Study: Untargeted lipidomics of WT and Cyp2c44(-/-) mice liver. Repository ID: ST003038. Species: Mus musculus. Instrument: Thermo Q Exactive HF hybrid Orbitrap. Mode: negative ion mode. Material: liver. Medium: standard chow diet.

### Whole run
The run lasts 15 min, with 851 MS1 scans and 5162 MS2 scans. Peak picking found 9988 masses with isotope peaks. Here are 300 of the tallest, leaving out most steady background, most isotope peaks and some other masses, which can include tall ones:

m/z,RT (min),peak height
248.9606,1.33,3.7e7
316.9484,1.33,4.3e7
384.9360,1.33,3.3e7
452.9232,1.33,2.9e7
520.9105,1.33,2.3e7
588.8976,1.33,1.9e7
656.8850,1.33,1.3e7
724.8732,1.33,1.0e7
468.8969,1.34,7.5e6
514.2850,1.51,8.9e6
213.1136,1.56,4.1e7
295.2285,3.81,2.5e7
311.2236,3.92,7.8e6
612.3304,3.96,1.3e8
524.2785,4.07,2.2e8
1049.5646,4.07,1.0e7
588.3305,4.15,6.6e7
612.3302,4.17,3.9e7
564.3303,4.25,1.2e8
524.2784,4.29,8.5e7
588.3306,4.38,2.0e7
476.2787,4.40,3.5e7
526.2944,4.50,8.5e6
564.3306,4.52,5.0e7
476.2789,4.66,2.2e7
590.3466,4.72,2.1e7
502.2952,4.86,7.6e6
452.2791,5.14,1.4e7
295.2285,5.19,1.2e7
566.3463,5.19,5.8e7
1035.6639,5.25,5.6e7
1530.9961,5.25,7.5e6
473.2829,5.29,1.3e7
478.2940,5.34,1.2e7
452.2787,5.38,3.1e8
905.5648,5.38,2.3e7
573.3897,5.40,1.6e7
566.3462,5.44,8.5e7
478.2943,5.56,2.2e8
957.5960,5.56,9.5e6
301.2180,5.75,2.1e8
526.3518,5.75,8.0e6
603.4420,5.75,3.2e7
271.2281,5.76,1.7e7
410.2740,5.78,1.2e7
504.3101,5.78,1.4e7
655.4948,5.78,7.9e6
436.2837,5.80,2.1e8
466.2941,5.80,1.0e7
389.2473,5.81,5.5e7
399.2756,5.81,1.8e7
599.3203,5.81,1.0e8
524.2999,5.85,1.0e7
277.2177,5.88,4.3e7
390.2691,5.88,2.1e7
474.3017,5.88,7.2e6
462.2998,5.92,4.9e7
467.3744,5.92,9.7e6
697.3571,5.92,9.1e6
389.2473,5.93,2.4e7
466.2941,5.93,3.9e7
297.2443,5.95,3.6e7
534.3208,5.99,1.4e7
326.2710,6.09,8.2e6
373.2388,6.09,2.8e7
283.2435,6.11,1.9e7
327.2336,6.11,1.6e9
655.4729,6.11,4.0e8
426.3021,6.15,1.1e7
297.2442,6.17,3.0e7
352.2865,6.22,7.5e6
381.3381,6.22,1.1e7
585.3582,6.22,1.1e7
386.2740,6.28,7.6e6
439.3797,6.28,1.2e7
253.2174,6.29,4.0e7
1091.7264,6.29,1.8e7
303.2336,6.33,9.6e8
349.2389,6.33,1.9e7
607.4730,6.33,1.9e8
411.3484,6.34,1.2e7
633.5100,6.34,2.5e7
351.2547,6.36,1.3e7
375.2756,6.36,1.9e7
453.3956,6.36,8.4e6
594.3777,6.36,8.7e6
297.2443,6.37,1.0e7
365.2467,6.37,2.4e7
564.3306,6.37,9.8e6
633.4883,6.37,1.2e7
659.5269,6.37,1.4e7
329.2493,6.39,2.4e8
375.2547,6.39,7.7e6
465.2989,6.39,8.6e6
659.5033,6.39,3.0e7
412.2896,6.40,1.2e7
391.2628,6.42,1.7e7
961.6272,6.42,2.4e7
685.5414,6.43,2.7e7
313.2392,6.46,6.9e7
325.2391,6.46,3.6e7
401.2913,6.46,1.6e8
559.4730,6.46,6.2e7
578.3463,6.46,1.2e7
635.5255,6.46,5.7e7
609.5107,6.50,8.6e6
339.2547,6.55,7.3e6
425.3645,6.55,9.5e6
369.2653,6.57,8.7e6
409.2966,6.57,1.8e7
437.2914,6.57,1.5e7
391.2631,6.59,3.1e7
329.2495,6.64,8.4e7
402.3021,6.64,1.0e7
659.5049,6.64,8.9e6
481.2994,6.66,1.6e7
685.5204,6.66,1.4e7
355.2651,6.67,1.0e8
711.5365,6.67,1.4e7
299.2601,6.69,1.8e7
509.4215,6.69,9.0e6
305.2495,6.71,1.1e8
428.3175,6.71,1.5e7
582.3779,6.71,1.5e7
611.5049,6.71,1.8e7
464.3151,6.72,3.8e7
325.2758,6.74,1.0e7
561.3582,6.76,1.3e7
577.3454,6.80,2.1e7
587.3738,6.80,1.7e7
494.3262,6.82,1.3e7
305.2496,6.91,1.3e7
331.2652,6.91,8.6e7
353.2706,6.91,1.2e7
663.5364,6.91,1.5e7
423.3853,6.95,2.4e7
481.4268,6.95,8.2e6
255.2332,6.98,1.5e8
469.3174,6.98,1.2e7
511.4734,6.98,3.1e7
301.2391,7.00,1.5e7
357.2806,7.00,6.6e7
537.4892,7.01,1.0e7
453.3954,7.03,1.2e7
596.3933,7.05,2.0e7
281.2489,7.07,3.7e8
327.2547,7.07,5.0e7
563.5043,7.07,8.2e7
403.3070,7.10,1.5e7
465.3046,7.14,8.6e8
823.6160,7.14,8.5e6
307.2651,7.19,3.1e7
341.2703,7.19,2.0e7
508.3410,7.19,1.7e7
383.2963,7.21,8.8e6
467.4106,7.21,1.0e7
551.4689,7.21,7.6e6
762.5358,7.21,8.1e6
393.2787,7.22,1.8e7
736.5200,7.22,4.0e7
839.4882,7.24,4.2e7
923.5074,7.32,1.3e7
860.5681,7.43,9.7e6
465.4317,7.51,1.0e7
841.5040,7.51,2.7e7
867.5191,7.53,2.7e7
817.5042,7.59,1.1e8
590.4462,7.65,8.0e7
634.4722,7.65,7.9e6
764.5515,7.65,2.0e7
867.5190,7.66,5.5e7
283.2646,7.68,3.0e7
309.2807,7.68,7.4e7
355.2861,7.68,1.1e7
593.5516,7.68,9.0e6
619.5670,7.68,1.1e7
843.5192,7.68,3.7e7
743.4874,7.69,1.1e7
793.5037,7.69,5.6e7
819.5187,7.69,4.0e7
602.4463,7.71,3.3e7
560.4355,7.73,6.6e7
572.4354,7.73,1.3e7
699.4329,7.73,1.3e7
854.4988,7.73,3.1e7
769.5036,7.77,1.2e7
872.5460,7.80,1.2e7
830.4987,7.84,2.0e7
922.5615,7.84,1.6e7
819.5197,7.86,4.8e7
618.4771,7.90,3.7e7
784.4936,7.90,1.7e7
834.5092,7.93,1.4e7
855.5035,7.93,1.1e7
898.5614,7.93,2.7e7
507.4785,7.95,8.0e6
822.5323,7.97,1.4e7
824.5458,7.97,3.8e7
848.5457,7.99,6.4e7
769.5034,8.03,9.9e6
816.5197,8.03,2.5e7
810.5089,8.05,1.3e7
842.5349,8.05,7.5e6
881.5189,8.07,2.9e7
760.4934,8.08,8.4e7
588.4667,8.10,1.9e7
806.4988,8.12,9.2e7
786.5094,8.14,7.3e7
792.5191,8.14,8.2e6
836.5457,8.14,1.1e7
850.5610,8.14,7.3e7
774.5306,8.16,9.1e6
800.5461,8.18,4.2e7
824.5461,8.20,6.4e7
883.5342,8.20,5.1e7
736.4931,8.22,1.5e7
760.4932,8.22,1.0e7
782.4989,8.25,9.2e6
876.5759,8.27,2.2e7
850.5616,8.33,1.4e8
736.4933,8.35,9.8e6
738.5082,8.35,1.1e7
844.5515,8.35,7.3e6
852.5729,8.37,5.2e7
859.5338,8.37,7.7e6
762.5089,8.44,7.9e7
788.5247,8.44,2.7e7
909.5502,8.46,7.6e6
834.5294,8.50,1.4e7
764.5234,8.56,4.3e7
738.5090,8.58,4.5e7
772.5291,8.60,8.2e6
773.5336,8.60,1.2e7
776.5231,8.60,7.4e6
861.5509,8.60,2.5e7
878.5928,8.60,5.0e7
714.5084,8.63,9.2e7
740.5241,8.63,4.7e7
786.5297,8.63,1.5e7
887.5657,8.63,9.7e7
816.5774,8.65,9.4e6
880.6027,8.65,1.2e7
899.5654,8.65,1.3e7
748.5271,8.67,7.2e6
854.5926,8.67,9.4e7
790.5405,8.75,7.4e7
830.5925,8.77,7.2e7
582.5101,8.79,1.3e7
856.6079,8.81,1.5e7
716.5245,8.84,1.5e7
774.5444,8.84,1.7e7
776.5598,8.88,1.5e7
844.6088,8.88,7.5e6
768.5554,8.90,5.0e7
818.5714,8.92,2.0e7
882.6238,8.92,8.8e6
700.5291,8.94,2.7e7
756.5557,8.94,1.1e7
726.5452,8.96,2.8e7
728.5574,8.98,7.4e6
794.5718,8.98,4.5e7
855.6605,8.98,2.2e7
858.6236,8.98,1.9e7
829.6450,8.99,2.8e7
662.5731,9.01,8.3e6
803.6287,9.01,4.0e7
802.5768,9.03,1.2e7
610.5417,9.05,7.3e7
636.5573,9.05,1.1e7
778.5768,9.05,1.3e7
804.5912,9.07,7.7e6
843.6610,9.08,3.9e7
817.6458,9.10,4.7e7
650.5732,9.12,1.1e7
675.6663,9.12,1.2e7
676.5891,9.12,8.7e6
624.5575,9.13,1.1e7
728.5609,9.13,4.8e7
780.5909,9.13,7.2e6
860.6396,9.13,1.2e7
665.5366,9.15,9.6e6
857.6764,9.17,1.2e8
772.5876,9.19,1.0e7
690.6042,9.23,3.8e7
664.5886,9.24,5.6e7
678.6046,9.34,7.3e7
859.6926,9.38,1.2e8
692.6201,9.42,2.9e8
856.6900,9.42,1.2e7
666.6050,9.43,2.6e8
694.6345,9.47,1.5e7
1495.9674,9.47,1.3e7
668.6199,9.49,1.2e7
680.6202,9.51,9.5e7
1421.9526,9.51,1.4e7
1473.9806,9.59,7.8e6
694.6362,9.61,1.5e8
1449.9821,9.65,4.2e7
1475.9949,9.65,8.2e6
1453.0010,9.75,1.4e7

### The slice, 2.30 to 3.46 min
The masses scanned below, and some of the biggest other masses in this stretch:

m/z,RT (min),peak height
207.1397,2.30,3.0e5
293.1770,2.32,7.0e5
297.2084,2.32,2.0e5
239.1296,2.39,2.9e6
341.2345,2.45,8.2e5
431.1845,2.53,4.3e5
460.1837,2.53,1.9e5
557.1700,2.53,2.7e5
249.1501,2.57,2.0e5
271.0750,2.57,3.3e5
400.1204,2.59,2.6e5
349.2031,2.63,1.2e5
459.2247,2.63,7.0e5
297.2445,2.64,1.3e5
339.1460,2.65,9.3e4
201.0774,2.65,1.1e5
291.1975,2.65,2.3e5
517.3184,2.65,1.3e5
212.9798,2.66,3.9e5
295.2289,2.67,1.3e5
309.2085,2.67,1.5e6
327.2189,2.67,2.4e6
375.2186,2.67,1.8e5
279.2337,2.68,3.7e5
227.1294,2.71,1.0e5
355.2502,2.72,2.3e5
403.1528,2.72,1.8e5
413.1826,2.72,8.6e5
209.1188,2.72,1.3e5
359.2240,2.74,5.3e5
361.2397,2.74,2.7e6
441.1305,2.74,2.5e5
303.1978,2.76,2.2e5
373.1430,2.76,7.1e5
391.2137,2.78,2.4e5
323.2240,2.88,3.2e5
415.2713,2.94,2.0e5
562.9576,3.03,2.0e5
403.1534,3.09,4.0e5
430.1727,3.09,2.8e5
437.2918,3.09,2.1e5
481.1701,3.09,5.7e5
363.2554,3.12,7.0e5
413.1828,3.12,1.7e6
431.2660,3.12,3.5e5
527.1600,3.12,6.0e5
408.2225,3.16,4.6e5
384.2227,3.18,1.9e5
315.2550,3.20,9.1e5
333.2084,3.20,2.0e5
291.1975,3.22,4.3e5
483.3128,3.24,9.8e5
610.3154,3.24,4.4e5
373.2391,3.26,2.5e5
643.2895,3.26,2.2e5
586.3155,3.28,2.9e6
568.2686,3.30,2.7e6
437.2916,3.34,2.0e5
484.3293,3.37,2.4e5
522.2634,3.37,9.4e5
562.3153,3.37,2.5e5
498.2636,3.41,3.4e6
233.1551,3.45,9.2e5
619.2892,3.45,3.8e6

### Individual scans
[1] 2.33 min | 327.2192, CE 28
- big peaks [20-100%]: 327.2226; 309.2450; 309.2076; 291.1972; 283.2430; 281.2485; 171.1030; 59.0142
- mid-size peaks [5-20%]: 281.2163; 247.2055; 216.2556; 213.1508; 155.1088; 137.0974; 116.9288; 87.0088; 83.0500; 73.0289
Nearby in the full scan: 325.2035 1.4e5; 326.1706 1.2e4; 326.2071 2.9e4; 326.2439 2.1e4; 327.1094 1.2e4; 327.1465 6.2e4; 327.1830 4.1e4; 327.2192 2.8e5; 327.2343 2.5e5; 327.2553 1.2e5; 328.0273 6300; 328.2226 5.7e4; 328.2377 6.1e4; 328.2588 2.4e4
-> Losses from the precursor: H2O to 309.2076, 2 H2O to 291.1972. By mass alone: 171.1030 C9H15O3-, 137.0974 C9H13O-, 87.0088 C3H3O3-, 73.0289 C3H5O2-, 59.0142 C2H3O2-. The spectrum may be mixed.

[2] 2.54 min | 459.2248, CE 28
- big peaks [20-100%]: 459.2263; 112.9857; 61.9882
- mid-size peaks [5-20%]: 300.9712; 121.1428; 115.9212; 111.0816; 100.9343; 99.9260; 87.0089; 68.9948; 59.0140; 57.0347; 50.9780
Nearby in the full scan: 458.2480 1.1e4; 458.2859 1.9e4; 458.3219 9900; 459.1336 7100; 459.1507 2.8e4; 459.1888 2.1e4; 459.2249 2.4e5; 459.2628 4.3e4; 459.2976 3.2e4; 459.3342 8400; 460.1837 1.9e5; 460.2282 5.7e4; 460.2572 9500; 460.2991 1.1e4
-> Ion formula probably C22H35O10-. This spectrum alone may not be enough to confirm it. Some main peaks are unassigned, so the spectrum may be mixed.

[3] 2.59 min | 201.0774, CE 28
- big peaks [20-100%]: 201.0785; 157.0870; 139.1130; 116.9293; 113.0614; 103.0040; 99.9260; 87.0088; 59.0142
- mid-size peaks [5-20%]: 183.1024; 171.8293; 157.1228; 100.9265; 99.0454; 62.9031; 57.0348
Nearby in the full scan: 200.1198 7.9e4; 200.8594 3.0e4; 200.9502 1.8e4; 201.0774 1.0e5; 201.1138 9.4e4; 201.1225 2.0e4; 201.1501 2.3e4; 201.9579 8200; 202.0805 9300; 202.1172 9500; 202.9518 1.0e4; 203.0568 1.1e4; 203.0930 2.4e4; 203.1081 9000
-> Ion formula probably C9H13O5-. This spectrum alone may not be enough to confirm it. Confidence 0.66. The spectrum may be mixed.
Peak formulas, by exact mass: 57.0348: C3H5O- | 59.0142: C2H3O2- | 87.0088: C3H3O3- | 99.0454: C5H7O2- | 103.0040: C3H3O4- (C6H10O lost) | 113.0614: C6H9O2- (C3H4O3 lost) | 157.0870: C8H13O3- (CO2 lost) | 201.0785: C9H13O5- precursor

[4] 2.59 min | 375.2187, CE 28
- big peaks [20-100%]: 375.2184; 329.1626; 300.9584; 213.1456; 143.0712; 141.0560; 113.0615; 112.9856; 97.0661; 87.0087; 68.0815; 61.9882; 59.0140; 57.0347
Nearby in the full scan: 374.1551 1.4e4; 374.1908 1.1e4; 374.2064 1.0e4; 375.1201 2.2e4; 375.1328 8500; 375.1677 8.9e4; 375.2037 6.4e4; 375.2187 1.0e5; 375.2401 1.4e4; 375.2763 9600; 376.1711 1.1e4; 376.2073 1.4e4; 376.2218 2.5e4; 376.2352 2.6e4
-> Ion formula probably C22H31O5-. A better scan would help confirm this. Some main peaks are unassigned, so the spectrum may be mixed. The spectrum may be mixed.

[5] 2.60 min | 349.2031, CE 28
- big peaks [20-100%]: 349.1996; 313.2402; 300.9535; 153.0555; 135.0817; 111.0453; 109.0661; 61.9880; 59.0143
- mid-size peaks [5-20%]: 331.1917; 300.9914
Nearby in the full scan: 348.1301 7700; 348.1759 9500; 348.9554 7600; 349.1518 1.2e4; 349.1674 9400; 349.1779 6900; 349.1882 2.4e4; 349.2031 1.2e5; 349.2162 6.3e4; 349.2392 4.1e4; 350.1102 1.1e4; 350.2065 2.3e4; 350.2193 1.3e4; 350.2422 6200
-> By mass alone: 135.0817 C9H11O-, 111.0453 C6H7O2-, 109.0661 C7H9O-, 59.0143 C2H3O2-. The spectrum may be mixed.

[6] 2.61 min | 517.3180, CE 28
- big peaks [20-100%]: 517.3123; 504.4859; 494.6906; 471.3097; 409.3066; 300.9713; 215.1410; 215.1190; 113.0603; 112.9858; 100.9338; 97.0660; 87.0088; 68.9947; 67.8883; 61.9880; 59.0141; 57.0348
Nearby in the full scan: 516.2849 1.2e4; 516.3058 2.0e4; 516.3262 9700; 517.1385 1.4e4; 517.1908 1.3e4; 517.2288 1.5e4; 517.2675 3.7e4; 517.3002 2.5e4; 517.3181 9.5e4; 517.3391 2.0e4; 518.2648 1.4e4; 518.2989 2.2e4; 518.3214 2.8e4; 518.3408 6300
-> By mass alone: 97.0660 C6H9O-, 87.0088 C3H3O3-, 59.0141 C2H3O2-, 57.0348 C3H5O-. The spectrum may be mixed.

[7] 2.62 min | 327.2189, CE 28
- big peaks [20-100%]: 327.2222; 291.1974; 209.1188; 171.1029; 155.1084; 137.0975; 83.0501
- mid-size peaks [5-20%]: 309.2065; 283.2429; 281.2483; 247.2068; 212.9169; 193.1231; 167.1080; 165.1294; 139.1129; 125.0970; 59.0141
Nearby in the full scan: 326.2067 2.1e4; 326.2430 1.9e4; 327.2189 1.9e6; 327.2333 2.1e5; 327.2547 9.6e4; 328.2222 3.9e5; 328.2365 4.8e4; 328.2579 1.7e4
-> Composition C18H31O5-; not identified further. Confidence 1.00. Likely class: Fatty Acyls.
Peak formulas, by exact mass: 59.0141: C2H3O2- | 83.0501: C5H7O- | 125.0970: C8H13O- | 137.0975: C9H13O- | 139.1129: C9H15O- | 155.1084: C9H15O2- | 165.1294: C11H17O- | 167.1080: C10H15O2- | 171.1029: C9H15O3- | 193.1231: C12H17O2- | 209.1188: C12H17O3- | 247.2068: C17H27O- (CH4O4 lost) | 291.1974: C18H27O3- (2 H2O lost) | 309.2065: C18H29O4- (H2O lost)

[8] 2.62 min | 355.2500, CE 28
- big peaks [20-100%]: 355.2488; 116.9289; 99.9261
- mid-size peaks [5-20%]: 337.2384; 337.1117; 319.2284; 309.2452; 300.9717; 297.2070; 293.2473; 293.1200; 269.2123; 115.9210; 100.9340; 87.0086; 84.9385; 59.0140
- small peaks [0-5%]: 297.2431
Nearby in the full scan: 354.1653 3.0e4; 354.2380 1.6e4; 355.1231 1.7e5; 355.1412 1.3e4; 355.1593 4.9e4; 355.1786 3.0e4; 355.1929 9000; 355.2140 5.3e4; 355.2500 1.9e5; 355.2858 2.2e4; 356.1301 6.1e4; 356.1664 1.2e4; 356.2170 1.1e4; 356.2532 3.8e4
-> By mass alone: 87.0086 C3H3O3-, 59.0140 C2H3O2-. The spectrum may be mixed.

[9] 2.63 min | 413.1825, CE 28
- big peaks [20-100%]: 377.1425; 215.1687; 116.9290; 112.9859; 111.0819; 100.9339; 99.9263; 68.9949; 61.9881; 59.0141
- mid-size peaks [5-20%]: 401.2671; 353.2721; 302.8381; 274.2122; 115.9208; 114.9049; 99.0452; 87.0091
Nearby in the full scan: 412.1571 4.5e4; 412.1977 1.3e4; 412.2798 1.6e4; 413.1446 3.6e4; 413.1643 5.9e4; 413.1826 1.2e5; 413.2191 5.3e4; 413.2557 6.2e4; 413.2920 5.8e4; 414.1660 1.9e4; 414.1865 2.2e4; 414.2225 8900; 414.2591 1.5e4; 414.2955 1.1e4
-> By mass alone: 111.0819 C7H11O-, 99.0452 C5H7O2-, 87.0091 C3H3O3-, 59.0141 C2H3O2-. The spectrum may be mixed.

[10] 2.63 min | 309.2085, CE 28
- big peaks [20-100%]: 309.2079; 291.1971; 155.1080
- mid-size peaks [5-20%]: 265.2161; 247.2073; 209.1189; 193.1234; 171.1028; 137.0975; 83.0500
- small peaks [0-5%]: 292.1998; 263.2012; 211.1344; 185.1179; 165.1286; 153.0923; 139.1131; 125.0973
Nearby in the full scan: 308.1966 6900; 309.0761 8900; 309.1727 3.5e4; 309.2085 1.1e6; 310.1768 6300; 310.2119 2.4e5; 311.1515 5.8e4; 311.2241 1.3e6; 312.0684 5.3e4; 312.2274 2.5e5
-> Composition C18H29O4-; not identified further. Confidence 1.00. Likely class: Fatty Acyls.
Peak formulas, by exact mass: 83.0500: C5H7O- | 137.0975: C9H13O- | 155.1080: C9H15O2- | 165.1286: C11H17O- | 171.1028: C9H15O3- | 193.1234: C12H17O2- | 209.1189: C12H17O3- | 247.2073: C17H27O- (CH2O3 lost) | 291.1971: C18H27O3- (H2O lost) | 309.2079: C18H29O4- precursor

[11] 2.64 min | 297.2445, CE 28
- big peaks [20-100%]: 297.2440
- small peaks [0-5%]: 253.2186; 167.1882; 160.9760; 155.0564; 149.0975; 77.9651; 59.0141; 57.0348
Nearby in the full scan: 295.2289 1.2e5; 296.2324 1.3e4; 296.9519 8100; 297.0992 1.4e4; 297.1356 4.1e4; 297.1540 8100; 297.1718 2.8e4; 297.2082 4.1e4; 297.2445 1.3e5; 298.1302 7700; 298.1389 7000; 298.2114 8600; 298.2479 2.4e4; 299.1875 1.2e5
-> Ion formula probably C18H33O3-. Confidence 0.65. The spectrum may be mixed.
Peak formulas, by exact mass: 57.0348: C3H5O- | 59.0141: C2H3O2- | 149.0975: C10H13O- | 253.2186: C16H29O2- (C2H4O lost) | 297.2440: C18H33O3- precursor

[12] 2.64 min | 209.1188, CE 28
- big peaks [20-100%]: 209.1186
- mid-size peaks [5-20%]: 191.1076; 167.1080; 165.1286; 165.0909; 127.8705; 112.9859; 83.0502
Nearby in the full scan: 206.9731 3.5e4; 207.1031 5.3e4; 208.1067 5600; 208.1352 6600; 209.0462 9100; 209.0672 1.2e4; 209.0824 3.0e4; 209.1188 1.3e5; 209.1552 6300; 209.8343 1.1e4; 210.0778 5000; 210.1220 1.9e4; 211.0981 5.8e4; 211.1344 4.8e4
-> Composition C12H17O3-; not identified further. Confidence 1.00.
Peak formulas, by exact mass: 83.0502: C5H7O- | 165.1286: C11H17O- (CO2 lost) | 167.1080: C10H15O2- (C2H2O lost) | 191.1076: C12H15O2- (H2O lost) | 209.1186: C12H17O3- precursor

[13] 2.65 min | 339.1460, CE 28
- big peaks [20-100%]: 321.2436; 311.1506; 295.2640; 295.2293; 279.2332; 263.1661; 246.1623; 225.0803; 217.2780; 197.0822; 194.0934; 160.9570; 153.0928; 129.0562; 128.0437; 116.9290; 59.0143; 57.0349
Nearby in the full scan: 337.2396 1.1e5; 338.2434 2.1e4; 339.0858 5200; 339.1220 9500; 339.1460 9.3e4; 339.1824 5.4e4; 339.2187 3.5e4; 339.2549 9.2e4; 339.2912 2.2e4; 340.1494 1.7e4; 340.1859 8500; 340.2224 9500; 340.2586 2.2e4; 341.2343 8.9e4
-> Candidate ion formulas, none certain: C17H23O7-, score 0.68. If C17H23O7-: fragments: 311.1506 C16H23O6-, 197.0822 C10H13O4-, 153.0928 C9H13O2-, 129.0562 C6H9O3-, 59.0143 C2H3O2-, 57.0349 C3H5O-. Losses from the precursor: CO to 311.1506. The spectrum may be mixed.

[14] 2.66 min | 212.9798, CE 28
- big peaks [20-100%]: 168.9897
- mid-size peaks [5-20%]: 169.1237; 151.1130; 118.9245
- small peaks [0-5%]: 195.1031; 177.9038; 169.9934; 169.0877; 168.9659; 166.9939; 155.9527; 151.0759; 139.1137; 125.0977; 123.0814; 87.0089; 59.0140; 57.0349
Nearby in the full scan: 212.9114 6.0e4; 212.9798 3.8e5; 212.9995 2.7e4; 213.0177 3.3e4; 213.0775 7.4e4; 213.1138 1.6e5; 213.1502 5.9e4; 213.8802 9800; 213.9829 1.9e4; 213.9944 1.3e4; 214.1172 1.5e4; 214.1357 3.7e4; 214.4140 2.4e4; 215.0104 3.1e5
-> Likely PFBA, O=C(O)C(F)(F)C(F)(F)C(F)(F)F or a close isomer (C4HF7O2, [M-H]-). Confidence 0.84. Likely class: Alkyl halides. The spectrum may be mixed.
Possible structures for C4HF7O2 [M-H]- (probability): PFBA, O=C(O)C(F)(F)C(F)(F)C(F)(F)F, p=0.48 | none of these, p=0.52
Peak formulas, by exact mass: 168.9897: C3F7- (CO2 lost)

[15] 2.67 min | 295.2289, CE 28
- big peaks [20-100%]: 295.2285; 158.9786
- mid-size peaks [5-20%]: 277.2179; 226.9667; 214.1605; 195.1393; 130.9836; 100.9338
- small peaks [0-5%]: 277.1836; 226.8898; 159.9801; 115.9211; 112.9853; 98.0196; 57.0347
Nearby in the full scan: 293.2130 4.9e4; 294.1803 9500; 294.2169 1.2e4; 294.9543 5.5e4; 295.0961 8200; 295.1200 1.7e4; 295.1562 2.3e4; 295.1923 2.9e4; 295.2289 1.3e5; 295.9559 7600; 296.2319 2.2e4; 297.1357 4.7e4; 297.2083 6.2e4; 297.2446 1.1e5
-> Ion formula probably C18H31O3-. Another ion of the same compound would help confirm this. The spectrum may be mixed.

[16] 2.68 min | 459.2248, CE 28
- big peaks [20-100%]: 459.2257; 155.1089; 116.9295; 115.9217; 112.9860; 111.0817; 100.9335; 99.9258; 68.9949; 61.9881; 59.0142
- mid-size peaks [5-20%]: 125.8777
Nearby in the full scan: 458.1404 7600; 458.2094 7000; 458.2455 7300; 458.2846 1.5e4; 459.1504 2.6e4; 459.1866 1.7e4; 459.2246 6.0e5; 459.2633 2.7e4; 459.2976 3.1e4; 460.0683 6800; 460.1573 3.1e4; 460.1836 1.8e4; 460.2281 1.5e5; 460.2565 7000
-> By mass alone: 111.0817 C7H11O-, 59.0142 C2H3O2-.

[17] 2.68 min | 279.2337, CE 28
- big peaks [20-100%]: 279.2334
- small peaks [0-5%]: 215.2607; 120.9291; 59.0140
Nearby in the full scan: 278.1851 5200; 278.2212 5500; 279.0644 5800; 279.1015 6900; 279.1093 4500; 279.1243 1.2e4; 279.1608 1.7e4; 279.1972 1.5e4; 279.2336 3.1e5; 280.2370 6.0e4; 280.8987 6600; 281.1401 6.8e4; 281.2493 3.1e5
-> Ion formula probably C18H31O2-. A better scan would help confirm this.

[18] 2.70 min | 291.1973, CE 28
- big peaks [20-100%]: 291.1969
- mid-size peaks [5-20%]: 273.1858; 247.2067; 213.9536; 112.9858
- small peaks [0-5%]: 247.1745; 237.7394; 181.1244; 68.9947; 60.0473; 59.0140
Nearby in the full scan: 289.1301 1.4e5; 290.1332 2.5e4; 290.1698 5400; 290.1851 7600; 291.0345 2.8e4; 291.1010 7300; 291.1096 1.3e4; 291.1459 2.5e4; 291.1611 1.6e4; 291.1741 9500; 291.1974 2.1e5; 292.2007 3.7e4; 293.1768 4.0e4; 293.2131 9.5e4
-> Elutes with scan 7, whose fragments include this mass, so it may be a piece broken off in the ion source. From this scan alone: Ion formula probably C18H27O3-.

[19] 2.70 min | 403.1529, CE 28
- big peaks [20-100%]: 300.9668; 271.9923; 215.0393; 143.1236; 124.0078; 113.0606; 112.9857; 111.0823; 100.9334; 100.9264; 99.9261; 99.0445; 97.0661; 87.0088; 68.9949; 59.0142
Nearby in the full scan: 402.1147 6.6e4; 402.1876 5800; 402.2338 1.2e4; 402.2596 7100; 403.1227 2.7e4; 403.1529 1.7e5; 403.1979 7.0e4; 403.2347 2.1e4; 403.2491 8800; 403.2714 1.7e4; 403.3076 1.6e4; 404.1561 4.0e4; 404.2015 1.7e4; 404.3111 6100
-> By mass alone: 111.0823 C7H11O-, 97.0661 C6H9O-, 87.0088 C3H3O3-, 59.0142 C2H3O2-.

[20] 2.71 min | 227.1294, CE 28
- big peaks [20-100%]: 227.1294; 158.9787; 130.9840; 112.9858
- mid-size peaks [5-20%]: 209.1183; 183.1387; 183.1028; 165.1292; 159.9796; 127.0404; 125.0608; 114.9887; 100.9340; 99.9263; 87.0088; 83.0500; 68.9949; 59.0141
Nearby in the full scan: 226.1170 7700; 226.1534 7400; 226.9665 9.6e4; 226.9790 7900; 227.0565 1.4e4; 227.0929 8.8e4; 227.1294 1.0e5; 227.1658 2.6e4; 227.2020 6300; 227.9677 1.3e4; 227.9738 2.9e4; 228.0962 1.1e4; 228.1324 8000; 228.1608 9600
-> Ion C12H19O4-, likely [M-H]- of C12H20O4; structure open. Some main peaks are unassigned, so the spectrum may be mixed. The spectrum may be mixed.

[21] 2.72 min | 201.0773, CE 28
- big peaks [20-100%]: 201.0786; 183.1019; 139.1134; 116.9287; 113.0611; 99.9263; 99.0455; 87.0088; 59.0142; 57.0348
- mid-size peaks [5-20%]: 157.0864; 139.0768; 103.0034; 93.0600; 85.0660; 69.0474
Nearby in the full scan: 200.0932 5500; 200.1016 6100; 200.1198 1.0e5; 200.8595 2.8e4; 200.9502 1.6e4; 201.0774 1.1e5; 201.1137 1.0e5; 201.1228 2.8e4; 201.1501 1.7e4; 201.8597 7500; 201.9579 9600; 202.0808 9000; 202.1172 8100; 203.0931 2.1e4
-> Ion formula probably C9H13O5-. This spectrum alone may not be enough to confirm it. Confidence 0.70. The spectrum may be mixed.
Peak formulas, by exact mass: 57.0348: C3H5O- | 59.0142: C2H3O2- | 85.0660: C5H9O- | 87.0088: C3H3O3- | 99.0455: C5H7O2- | 103.0034: C3H3O4- (C6H10O lost) | 113.0611: C6H9O2- (C3H4O3 lost) | 139.0768: C8H11O2- (CH2O3 lost) | 157.0864: C8H13O3- (CO2 lost) | 201.0786: C9H13O5- precursor

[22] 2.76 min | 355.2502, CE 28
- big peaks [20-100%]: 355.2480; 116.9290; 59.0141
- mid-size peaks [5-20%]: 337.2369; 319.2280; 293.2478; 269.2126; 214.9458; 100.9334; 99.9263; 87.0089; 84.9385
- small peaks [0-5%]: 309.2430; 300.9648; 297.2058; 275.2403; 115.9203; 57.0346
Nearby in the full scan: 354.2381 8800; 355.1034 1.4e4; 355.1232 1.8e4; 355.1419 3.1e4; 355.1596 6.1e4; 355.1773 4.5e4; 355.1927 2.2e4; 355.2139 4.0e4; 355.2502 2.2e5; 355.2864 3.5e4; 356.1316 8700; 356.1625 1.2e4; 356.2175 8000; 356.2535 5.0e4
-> Ion formula probably C20H35O5-. A better scan would help confirm this. The spectrum may be mixed.

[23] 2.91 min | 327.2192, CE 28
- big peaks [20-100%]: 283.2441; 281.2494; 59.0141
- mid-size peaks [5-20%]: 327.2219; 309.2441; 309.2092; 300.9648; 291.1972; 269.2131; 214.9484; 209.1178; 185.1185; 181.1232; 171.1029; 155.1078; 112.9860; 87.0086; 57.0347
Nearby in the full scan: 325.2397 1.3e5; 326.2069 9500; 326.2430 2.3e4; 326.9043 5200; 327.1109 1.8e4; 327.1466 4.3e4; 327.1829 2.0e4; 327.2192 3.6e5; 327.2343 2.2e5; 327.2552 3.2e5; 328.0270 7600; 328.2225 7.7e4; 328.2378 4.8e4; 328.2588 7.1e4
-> Ion formula probably C18H31O5-. A better scan would help confirm this. Confidence 0.79. The spectrum may be mixed.
Peak formulas, by exact mass: 57.0347: C3H5O- | 59.0141: C2H3O2- | 87.0086: C3H3O3- | 155.1078: C9H15O2- | 171.1029: C9H15O3- | 181.1232: C11H17O2- | 185.1185: C10H17O3- | 209.1178: C12H17O3- | 269.2131: C16H29O3- (C2H2O2 lost) | 291.1972: C18H27O3- (2 H2O lost) | 327.2219: C18H31O5- precursor

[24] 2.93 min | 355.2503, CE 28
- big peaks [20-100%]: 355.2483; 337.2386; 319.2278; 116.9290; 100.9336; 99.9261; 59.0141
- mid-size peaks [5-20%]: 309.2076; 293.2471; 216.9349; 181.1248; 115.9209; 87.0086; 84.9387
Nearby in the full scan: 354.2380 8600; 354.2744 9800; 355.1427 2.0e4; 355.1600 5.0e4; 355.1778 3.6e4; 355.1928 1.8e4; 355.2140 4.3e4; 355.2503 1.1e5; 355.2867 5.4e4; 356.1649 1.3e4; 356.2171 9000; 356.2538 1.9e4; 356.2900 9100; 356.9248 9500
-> Ion formula probably C20H35O5-. A better scan would help confirm this. The spectrum may be mixed.

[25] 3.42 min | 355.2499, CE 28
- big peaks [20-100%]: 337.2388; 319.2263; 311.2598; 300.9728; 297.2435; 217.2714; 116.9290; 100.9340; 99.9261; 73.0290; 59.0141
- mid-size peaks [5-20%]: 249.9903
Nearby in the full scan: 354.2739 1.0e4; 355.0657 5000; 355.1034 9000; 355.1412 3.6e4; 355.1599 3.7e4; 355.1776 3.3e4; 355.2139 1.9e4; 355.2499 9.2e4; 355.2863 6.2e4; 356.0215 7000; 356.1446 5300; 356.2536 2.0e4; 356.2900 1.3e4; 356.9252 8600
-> Composition C20H35O5-; not identified further. The spectrum may be mixed.

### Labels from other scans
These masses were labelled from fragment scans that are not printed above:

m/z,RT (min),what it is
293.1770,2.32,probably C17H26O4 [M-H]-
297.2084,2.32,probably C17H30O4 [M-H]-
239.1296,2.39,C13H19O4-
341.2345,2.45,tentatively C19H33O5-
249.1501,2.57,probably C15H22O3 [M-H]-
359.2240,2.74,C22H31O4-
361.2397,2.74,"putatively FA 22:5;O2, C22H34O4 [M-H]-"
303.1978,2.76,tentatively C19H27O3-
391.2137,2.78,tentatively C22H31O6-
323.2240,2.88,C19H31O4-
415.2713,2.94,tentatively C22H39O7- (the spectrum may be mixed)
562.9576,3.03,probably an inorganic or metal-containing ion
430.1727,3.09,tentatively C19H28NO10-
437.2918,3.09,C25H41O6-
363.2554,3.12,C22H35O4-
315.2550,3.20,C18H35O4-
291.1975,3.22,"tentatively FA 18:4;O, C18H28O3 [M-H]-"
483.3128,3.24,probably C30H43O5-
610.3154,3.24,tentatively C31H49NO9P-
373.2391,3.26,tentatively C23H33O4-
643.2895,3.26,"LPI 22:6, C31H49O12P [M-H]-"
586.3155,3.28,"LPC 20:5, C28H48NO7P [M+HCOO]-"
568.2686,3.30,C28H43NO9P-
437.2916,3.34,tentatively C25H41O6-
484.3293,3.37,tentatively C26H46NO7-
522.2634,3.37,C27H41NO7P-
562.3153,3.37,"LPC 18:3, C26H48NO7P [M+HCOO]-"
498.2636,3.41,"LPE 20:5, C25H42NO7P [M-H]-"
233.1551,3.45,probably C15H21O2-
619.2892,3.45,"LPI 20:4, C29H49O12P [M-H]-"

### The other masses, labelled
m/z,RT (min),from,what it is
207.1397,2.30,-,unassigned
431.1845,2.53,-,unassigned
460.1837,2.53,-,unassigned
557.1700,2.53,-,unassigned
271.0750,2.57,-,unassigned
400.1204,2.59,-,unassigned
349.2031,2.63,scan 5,unassigned
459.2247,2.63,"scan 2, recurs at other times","tentatively C22H35O10- (the spectrum may be mixed) (perhaps background, or a peak's tail)"
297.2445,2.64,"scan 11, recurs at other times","tentatively C18H33O3- (the spectrum may be mixed) (perhaps background, or a peak's tail)"
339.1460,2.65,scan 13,unassigned
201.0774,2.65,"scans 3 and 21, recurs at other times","tentatively C9H13O5- (the spectrum may be mixed) (perhaps background, or a peak's tail)"
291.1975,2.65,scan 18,tentatively C18H27O3-
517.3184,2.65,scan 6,unassigned
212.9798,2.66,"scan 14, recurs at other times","likely PFBA or an isomer, C4HF7O2 [M-H]- (the spectrum may be mixed), usually a lab contaminant (perhaps background, or a peak's tail)"
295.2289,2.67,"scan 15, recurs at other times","tentatively C18H31O3- (the spectrum may be mixed) (perhaps background, or a peak's tail)"
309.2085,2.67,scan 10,C18H29O4-
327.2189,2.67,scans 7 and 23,C18H31O5-
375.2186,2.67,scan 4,tentatively C22H31O5- (the spectrum may be mixed)
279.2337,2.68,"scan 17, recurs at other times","tentatively C18H31O2- (perhaps background, or a peak's tail)"
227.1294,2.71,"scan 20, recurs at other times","probably C12H20O4 [M-H]- (the spectrum may be mixed) (perhaps background, or a peak's tail)"
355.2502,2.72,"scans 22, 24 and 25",tentatively C20H35O5- (the spectrum may be mixed)
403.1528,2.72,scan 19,unassigned
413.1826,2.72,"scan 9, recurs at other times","unassigned (perhaps background, or a peak's tail)"
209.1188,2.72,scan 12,C12H17O3-
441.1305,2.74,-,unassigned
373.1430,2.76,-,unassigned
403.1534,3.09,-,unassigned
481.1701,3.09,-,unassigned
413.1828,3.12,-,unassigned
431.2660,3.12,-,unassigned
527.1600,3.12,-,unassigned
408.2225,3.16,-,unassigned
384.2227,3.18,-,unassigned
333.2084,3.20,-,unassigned